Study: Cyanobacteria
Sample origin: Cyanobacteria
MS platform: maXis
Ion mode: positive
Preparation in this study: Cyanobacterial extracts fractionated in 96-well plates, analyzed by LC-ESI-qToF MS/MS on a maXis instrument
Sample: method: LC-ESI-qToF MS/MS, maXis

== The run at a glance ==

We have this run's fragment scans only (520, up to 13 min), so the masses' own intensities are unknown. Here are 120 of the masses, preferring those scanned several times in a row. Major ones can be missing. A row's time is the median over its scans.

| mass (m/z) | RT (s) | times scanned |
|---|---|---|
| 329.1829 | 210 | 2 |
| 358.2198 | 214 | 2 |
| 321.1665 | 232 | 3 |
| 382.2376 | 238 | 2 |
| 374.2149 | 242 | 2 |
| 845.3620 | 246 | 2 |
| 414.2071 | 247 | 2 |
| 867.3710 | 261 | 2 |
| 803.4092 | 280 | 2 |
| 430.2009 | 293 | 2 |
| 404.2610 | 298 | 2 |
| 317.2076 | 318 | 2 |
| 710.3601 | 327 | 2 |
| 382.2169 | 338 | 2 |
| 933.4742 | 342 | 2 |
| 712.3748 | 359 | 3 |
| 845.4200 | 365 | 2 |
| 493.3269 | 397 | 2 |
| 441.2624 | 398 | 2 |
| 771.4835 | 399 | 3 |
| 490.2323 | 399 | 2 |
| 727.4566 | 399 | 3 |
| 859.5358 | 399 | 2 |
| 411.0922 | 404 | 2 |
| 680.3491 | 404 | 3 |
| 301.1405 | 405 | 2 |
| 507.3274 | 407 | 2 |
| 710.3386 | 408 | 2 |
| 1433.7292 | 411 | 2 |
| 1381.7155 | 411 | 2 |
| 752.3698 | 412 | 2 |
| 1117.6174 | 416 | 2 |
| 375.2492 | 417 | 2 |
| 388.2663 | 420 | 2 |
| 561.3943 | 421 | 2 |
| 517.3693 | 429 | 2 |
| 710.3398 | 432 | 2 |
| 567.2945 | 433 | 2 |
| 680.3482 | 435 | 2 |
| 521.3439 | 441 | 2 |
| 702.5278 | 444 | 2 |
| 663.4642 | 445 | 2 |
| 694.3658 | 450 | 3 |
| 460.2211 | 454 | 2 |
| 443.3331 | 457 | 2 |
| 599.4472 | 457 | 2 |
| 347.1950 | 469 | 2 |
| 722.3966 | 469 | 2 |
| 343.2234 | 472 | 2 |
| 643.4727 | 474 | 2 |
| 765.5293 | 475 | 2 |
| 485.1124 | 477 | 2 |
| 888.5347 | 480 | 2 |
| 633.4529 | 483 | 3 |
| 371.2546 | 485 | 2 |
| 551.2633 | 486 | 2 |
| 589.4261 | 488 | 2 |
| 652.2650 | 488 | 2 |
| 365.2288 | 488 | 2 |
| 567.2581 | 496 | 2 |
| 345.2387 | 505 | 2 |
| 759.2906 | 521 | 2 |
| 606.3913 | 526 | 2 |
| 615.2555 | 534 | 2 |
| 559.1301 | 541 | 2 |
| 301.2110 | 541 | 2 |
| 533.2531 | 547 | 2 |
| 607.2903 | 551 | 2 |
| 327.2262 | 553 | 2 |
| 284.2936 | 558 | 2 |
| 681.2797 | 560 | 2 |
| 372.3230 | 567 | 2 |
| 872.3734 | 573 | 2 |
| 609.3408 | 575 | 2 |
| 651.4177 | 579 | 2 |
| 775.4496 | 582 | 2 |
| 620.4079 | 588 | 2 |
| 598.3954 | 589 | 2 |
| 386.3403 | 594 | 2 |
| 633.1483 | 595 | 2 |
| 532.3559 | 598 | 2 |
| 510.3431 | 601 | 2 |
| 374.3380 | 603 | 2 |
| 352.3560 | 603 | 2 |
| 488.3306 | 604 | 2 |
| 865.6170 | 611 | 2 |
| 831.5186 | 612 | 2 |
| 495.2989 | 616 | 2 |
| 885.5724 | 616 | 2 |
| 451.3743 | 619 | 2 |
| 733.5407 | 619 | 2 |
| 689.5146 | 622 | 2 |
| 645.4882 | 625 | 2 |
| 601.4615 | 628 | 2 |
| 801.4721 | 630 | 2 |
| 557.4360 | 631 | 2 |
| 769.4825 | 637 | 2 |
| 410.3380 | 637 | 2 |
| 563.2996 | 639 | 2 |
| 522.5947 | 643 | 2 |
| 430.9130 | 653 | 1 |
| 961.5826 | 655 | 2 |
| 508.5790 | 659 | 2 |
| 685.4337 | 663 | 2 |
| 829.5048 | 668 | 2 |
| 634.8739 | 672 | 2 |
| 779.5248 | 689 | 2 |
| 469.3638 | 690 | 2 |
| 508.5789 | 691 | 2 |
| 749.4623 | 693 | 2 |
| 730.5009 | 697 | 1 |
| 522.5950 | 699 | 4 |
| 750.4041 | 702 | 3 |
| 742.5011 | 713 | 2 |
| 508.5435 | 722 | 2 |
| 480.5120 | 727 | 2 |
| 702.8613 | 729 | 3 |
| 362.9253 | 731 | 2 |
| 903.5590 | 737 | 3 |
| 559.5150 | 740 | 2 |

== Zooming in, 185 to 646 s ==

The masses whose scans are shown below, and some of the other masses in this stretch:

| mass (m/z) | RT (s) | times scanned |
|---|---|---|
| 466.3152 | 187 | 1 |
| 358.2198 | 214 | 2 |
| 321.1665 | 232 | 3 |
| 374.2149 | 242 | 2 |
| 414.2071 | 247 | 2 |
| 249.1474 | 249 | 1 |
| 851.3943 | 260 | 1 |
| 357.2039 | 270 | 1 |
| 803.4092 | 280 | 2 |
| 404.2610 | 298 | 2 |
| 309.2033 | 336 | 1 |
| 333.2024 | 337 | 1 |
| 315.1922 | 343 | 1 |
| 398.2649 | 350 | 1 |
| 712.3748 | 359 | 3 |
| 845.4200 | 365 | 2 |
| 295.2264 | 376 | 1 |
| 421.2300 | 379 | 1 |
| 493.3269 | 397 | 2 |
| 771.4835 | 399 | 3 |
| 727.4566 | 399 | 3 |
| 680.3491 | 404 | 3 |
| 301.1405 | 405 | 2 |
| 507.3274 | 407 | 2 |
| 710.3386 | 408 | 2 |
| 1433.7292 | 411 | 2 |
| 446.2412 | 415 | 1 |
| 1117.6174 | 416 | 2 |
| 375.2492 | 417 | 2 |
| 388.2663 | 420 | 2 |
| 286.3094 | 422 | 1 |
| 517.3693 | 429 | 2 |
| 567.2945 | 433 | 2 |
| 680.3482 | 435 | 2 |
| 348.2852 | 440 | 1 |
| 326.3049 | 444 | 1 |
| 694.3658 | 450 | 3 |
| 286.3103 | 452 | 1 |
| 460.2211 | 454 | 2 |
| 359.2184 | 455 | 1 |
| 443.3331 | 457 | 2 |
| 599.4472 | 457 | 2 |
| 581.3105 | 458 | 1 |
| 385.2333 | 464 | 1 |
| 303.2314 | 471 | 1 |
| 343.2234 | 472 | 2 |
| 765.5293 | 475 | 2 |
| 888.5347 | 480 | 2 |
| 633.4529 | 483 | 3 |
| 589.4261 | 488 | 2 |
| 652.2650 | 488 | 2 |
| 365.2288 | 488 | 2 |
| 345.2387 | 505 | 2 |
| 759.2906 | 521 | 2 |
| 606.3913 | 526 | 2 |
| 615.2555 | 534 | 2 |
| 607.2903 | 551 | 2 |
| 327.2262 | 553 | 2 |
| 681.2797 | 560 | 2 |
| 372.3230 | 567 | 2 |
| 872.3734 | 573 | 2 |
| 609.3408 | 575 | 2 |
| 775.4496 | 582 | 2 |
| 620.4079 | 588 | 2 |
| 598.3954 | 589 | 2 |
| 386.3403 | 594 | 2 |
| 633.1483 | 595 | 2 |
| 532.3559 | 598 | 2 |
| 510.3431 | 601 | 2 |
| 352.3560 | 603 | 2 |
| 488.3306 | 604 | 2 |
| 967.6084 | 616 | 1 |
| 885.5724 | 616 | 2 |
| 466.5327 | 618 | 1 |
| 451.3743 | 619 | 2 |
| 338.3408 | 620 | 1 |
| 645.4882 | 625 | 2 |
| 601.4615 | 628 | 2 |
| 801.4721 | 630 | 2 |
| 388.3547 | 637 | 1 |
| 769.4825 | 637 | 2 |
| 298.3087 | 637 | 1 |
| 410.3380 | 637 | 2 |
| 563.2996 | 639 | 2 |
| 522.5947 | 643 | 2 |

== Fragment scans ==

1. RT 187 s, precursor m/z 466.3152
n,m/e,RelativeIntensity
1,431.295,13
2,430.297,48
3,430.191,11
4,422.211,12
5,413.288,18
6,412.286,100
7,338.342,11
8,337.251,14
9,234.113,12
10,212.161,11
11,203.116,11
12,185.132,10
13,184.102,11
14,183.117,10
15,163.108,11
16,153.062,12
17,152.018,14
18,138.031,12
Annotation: Composition C26H44NO6+; not identified further. Class: Steroids and steroid derivatives.
Fragment ions:
152.018: C3H6NO6+
183.117: C14H15+
185.132: C14H17+
234.113: C13H16NO3+
337.251: C24H33O+
412.286: C26H38NO3+ (loss of 3 H2O)
430.297: C26H40NO4+ (loss of 2 H2O)
Structure candidates for C26H43NO6 [M+H]+, most likely first:
glycohyocholic acid, CC(CCC(=O)NCC(=O)O)C1CCC2C3C(O)C(O)C4CC(O)CCC4(C)C3CCC12C, p=0.15
something else, p=0.85

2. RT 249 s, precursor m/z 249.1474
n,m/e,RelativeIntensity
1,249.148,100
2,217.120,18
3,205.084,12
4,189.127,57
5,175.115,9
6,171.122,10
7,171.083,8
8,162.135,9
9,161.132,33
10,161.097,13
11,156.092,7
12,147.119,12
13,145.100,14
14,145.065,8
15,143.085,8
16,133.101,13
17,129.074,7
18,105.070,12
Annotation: Composition C15H21O3+; not identified further.
Fragment ions:
105.070: C8H9+
133.101: C10H13+
143.085: C11H11+
145.065: C10H9O+
145.100: C11H13+
161.097: C11H13O+ (loss of C4H8O2)
161.132: C12H17+ (loss of C3H4O3)
189.127: C13H17O+ (loss of C2H4O2)
205.084: C12H13O3+ (loss of C3H8)
217.120: C14H17O2+ (loss of CH4O)
249.148: C15H21O3+ precursor

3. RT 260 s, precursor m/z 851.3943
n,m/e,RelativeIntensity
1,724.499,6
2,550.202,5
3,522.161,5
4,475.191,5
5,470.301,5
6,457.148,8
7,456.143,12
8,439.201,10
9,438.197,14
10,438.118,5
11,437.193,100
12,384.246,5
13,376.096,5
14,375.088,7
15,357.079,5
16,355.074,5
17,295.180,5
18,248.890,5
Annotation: Ion formula probably C48H60NaO12+. A better scan would help confirm this.

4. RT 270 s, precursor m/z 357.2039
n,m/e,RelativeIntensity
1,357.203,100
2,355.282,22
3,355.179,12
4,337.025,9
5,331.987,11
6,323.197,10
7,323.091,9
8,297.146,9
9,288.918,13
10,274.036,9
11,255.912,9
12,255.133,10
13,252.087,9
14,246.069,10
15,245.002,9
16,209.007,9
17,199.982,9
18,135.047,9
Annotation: Ion formula probably C20H30NaO4+. This ion alone may not settle the call.

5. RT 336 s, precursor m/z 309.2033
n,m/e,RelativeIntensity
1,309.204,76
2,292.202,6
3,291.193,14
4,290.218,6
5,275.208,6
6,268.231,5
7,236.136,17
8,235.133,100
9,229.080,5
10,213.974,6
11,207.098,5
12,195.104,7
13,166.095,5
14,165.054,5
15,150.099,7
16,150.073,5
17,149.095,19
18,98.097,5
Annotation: Likely formula C16H30O4 ([M+Na]+, ion C16H30NaO4+). A better scan would help confirm this.
Fragment ions:
207.098: C10H16NaO3+
235.133: C12H20NaO3+ (loss of C4H10O)
291.193: C16H28NaO3+ (loss of H2O)
309.204: C16H30NaO4+ precursor

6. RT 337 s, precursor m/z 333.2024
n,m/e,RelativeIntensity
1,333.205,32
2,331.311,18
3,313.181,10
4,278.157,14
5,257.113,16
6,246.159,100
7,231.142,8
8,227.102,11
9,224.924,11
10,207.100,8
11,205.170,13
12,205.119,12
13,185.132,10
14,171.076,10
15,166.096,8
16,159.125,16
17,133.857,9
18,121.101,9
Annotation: Ion formula probably C18H30NaO4+. A better scan would help confirm this.
Fragment ions:
121.101: C9H13+
171.076: C10H12NaO+
205.119: C11H18NaO2+
333.205: C18H30NaO4+ precursor

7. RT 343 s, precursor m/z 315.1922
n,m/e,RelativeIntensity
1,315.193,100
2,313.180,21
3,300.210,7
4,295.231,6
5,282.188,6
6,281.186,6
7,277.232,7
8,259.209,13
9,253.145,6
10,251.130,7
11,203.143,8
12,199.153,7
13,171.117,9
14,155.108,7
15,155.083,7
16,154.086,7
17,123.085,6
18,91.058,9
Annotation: Ion formula probably C18H28NaO3+. This ion alone may not settle the call.

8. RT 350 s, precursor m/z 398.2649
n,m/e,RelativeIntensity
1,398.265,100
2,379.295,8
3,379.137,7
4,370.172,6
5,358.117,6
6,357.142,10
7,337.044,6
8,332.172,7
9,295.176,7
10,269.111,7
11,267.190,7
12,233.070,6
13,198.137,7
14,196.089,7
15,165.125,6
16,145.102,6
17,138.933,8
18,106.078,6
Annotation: Ion formula probably C23H37NNaO3+. This ion alone may not settle the call.

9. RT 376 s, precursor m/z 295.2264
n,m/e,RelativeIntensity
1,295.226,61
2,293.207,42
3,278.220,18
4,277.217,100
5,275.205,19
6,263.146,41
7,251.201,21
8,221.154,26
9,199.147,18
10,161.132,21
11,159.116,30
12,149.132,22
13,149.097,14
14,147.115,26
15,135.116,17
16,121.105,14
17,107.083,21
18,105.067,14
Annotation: Composition C18H31O3+; not identified further.
Fragment ions:
135.116: C10H15+
147.115: C11H15+
149.097: C10H13O+
149.132: C11H17+
159.116: C12H15+
161.132: C12H17+
199.147: C15H19+
221.154: C14H21O2+ (loss of C4H10O)
251.201: C16H27O2+ (loss of C2H4O)
277.217: C18H29O2+ (loss of H2O)
295.226: C18H31O3+ precursor

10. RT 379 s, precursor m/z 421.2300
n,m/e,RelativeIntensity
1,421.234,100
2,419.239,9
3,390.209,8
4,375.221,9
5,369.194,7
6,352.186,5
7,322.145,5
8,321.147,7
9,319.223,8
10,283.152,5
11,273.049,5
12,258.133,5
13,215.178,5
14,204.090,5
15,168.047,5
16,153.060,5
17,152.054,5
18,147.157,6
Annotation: Ion formula probably C18H39NaO7P+. A better scan would help confirm this.

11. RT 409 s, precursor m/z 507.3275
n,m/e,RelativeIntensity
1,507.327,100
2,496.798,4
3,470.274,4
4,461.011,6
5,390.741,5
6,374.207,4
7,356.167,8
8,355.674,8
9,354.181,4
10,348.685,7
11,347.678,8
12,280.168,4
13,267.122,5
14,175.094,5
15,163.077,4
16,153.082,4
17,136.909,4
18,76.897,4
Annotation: Ion formula probably C27H48NaO7+. This ion alone may not settle the call.

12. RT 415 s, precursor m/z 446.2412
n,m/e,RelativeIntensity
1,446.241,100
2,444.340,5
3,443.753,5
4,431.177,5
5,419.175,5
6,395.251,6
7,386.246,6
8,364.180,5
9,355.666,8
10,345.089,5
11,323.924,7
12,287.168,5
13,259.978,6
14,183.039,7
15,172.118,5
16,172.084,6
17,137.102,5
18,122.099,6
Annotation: Ion formula probably C24H38ClNNaO3+. This ion alone may not settle the call.

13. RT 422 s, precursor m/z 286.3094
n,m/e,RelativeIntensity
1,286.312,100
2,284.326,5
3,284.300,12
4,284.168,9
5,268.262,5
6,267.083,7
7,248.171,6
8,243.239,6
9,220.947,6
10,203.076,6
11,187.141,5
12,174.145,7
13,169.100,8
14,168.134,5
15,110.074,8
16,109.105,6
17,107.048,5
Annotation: Ion formula probably C18H40NO+. A better scan would help confirm this.

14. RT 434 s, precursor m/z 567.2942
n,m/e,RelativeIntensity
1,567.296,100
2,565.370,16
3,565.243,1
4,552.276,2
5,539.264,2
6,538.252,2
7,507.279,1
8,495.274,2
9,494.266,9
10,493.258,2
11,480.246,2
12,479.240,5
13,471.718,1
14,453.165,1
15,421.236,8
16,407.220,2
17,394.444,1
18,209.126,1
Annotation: Likely formula C34H38N4O4 ([M+H]+, ion C34H39N4O4+). Class: Tetrapyrroles and derivatives. A better scan would help confirm this.
Fragment ions:
479.240: C30H31N4O2+ (loss of C4H8O2)
493.258: C31H33N4O2+ (loss of C3H6O2)
494.266: C33H36NO3+ (loss of CH3N3O)
495.274: C31H35N4O2+ (loss of C3H4O2)
507.279: C32H35N4O2+ (loss of C2H4O2)
539.264: C32H35N4O4+ (loss of C2H4)
567.296: C34H39N4O4+ precursor

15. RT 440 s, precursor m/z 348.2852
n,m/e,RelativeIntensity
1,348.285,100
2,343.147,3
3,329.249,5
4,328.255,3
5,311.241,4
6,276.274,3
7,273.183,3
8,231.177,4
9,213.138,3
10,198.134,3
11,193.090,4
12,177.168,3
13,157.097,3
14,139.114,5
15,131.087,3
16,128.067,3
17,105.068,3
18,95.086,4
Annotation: Ion formula probably C20H39NNaO2+. This ion alone may not settle the call.

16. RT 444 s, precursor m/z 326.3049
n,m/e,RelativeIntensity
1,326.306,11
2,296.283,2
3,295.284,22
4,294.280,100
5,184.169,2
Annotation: Likely formula C20H39NO2 ([M+H]+, ion C20H40NO2+).
Fragment ions:
294.280: C19H36NO+ (loss of CH4O)
326.306: C20H40NO2+ precursor

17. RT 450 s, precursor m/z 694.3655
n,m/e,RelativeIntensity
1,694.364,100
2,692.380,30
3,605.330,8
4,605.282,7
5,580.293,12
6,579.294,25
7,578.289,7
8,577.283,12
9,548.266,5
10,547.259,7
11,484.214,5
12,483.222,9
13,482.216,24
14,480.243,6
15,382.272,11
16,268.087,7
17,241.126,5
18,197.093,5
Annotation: Ion formula probably C36H53N3NaO9+. A better scan would help confirm this.
Fragment ions:
241.126: C9H21O7+
605.282: C32H42N2NaO8+ (loss of C4H11NO)
694.364: C36H53N3NaO9+ precursor

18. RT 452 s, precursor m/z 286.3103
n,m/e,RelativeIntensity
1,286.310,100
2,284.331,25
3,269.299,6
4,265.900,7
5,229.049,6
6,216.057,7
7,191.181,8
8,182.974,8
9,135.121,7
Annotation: Ion formula probably C18H40NO+. A better scan would help confirm this.

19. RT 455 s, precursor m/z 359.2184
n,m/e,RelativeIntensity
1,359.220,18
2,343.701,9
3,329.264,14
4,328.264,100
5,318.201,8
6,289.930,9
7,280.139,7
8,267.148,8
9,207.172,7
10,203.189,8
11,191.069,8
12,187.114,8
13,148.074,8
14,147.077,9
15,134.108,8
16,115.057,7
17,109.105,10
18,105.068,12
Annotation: Ion formula probably C20H32NaO4+. A better scan would help confirm this. Some main peaks are unassigned, so the spectrum may be mixed.

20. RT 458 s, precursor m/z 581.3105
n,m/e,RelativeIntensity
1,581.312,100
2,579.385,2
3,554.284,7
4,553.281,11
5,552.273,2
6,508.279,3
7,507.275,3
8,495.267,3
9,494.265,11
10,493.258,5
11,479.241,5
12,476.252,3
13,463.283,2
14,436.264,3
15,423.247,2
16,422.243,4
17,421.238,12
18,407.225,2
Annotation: Likely formula C35H40N4O4 ([M+H]+, ion C35H41N4O4+).
Fragment ions:
423.247: C29H31N2O+
476.252: C28H34N3O4+
479.241: C30H31N4O2+
493.258: C31H33N4O2+ (loss of C4H8O2)
494.265: C33H36NO3+ (loss of C2H5N3O)
507.275: C32H35N4O2+ (loss of C3H6O2)
508.279: C34H38NO3+ (loss of CH3N3O)
553.281: C33H37N4O4+ (loss of C2H4)
581.312: C35H41N4O4+ precursor

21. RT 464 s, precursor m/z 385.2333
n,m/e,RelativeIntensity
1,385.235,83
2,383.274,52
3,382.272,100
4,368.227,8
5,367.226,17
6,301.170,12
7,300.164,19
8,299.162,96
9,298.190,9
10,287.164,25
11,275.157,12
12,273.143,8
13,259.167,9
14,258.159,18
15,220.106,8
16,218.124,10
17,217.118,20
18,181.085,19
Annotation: Ion formula probably C22H34NaO4+. A better scan would help confirm this.

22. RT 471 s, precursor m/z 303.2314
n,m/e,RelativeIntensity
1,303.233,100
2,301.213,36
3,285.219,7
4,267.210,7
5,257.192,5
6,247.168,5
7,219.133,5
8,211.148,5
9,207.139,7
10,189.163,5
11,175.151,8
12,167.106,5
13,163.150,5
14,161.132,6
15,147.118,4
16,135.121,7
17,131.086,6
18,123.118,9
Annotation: Composition C20H31O2+; not identified further.
Fragment ions:
123.118: C9H15+
131.086: C10H11+
147.118: C11H15+
161.132: C12H17+
163.150: C12H19+
167.106: C10H15O2+
189.163: C14H21+
207.139: C13H19O2+ (loss of C7H12)
247.168: C16H23O2+ (loss of C4H8)
257.192: C18H25O+ (loss of C2H6O)
267.210: C20H27+ (loss of 2 H2O)
285.219: C20H29O+ (loss of H2O)
303.233: C20H31O2+ precursor

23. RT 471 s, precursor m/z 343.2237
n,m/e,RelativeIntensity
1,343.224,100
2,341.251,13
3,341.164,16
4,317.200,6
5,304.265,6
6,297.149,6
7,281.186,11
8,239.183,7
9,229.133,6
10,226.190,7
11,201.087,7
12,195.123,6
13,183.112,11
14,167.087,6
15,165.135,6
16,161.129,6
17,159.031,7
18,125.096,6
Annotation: Ion formula probably C22H31O3+. A better scan would help confirm this.

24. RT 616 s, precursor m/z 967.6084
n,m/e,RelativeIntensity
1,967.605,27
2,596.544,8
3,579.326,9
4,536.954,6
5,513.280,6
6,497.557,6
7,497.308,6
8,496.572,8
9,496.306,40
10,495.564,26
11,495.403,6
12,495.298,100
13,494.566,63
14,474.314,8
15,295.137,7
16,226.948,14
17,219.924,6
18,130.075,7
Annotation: Likely formula C29H45O3P ([2M+Na]+, ion C58H90NaO6P2+). Class: Benzene and substituted derivatives. This ion alone may not settle the call.

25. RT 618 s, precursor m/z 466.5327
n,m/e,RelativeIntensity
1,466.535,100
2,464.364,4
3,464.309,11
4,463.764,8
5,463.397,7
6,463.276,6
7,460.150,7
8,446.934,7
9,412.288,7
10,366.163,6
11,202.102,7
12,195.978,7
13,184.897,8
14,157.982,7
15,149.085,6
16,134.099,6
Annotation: Ion formula probably C32H68N+. A better scan would help confirm this.

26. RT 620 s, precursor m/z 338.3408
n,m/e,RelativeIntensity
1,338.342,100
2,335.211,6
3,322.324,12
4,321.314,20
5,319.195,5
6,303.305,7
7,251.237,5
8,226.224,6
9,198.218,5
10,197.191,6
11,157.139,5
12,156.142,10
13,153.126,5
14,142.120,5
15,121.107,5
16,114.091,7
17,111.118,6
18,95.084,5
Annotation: Probably FA 22:1 amide, C22H43NO, as [M+H]+.
Fragment ions:
95.084: C7H11+
111.118: C8H15+
114.091: C6H12NO+
153.126: C10H17O+
197.191: C13H25O+
251.237: C17H31O+ (loss of C5H13N)
303.305: C22H39+ (loss of H2O + NH3)
321.314: C22H41O+ (loss of NH3)
338.342: C22H44NO+ precursor

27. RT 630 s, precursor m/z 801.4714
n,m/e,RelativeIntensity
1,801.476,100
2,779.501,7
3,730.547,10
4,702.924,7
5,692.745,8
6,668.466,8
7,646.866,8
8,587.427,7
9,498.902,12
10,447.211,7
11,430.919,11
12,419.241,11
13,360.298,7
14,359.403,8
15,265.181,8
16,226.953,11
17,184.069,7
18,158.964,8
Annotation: Ion formula probably C43H70NaO12+. A better scan would help confirm this.

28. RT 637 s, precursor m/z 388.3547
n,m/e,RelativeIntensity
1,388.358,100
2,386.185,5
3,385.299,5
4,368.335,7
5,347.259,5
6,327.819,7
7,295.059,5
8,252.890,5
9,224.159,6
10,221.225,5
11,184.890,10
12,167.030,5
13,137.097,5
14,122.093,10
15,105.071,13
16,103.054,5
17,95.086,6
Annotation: Ion formula probably C24H47NNaO+. This ion alone may not settle the call.

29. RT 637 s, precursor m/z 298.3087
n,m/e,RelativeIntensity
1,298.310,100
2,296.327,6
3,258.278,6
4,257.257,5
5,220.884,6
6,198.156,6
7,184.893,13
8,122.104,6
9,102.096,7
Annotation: Ion formula probably C19H40NO+. A better scan would help confirm this.

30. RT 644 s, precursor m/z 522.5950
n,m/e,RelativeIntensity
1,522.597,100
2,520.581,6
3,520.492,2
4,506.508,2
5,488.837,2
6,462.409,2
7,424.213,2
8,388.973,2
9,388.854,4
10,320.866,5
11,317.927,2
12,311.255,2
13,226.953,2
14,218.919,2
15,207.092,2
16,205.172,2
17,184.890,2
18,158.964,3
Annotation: Ion formula probably C36H76N+. A better scan would help confirm this.

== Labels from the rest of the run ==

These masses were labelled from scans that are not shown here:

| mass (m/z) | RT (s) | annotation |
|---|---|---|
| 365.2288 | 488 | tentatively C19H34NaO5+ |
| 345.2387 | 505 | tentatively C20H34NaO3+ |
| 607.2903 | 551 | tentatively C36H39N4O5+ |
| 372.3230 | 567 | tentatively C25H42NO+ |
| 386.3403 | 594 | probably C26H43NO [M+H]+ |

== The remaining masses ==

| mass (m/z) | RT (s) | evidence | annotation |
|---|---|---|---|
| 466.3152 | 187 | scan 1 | C26H44NO6+ |
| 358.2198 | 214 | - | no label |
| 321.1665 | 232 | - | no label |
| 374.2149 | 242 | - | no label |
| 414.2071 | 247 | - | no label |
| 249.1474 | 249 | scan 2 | C15H21O3+ |
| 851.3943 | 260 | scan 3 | tentatively C48H60NaO12+ |
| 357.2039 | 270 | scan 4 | tentatively C20H30NaO4+ |
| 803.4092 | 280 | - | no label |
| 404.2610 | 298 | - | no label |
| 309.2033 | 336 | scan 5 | probably C16H30O4 [M+Na]+ |
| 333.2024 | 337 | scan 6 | tentatively C18H30NaO4+ |
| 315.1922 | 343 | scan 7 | tentatively C18H28NaO3+ |
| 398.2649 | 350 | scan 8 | tentatively C23H37NNaO3+ |
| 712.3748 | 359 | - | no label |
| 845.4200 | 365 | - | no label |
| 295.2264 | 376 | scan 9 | C18H31O3+ |
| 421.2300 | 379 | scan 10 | tentatively C18H39NaO7P+ |
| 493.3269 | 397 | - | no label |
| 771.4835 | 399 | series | likely a PEG-type polymer or detergent, one of a series with steps of C2H4O |
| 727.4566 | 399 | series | likely a PEG-type polymer or detergent, one of a series with steps of C2H4O |
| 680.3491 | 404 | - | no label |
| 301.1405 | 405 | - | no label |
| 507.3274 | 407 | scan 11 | tentatively C27H48NaO7+ |
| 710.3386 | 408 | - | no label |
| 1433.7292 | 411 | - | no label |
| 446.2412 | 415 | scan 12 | tentatively C24H38ClNNaO3+ |
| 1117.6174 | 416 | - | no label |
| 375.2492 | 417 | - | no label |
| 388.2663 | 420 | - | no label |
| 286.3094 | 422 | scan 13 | tentatively C18H40NO+ |
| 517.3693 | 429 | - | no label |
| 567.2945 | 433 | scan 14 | probably C34H38N4O4 [M+H]+ |
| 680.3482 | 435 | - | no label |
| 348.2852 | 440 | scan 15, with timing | probably [M+Na]+ of the molecule that gives 326.3049 (C20H39NO2) |
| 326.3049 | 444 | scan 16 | probably C20H39NO2 [M+H]+ |
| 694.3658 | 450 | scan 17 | tentatively C36H53N3NaO9+ |
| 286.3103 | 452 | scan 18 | tentatively C18H40NO+ |
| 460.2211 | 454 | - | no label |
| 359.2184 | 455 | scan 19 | tentatively C20H32NaO4+ (the spectrum may be mixed) |
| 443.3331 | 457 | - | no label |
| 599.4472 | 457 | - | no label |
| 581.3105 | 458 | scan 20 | probably C35H40N4O4 [M+H]+ |
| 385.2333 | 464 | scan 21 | tentatively C22H34NaO4+ |
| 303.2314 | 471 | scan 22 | C20H31O2+ |
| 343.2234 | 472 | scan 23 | tentatively C22H31O3+ |
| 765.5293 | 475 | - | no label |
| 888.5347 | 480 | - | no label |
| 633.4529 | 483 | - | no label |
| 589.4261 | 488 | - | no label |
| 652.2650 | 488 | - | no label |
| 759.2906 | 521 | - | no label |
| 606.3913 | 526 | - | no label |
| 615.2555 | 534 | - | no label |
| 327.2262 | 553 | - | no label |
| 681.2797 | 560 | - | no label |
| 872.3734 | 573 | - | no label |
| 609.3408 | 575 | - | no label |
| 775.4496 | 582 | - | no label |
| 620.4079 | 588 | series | likely a PEG-type polymer or detergent, one of a series with steps of C2H4O |
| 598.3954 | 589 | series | likely a PEG-type polymer or detergent, one of a series with steps of C2H4O |
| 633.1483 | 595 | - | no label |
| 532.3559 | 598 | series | likely a PEG-type polymer or detergent, one of a series with steps of C2H4O |
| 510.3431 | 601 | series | likely a PEG-type polymer or detergent, one of a series with steps of C2H4O |
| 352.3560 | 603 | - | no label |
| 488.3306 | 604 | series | likely a PEG-type polymer or detergent, one of a series with steps of C2H4O |
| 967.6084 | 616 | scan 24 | probably C29H45O3P [2M+Na]+ |
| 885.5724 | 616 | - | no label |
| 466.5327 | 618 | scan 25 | tentatively C32H68N+ |
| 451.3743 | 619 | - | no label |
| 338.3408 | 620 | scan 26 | likely FA 22:1 amide, C22H43NO [M+H]+, usually a lab contaminant |
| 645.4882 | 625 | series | likely a PEG-type polymer or detergent, one of a series with steps of C2H4O |
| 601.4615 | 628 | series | likely a PEG-type polymer or detergent, one of a series with steps of C2H4O |
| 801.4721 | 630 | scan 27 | tentatively C43H70NaO12+ |
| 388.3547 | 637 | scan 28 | tentatively C24H47NNaO+ |
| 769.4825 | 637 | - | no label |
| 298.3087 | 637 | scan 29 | tentatively C19H40NO+ |
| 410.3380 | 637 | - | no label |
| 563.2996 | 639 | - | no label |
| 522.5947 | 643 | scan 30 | tentatively C36H76N+ |

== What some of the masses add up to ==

- At 444 s, 2 masses probably come from one molecule, C20H39NO2: 326.3049 [M+H]+ and 348.2852 [M+Na]+.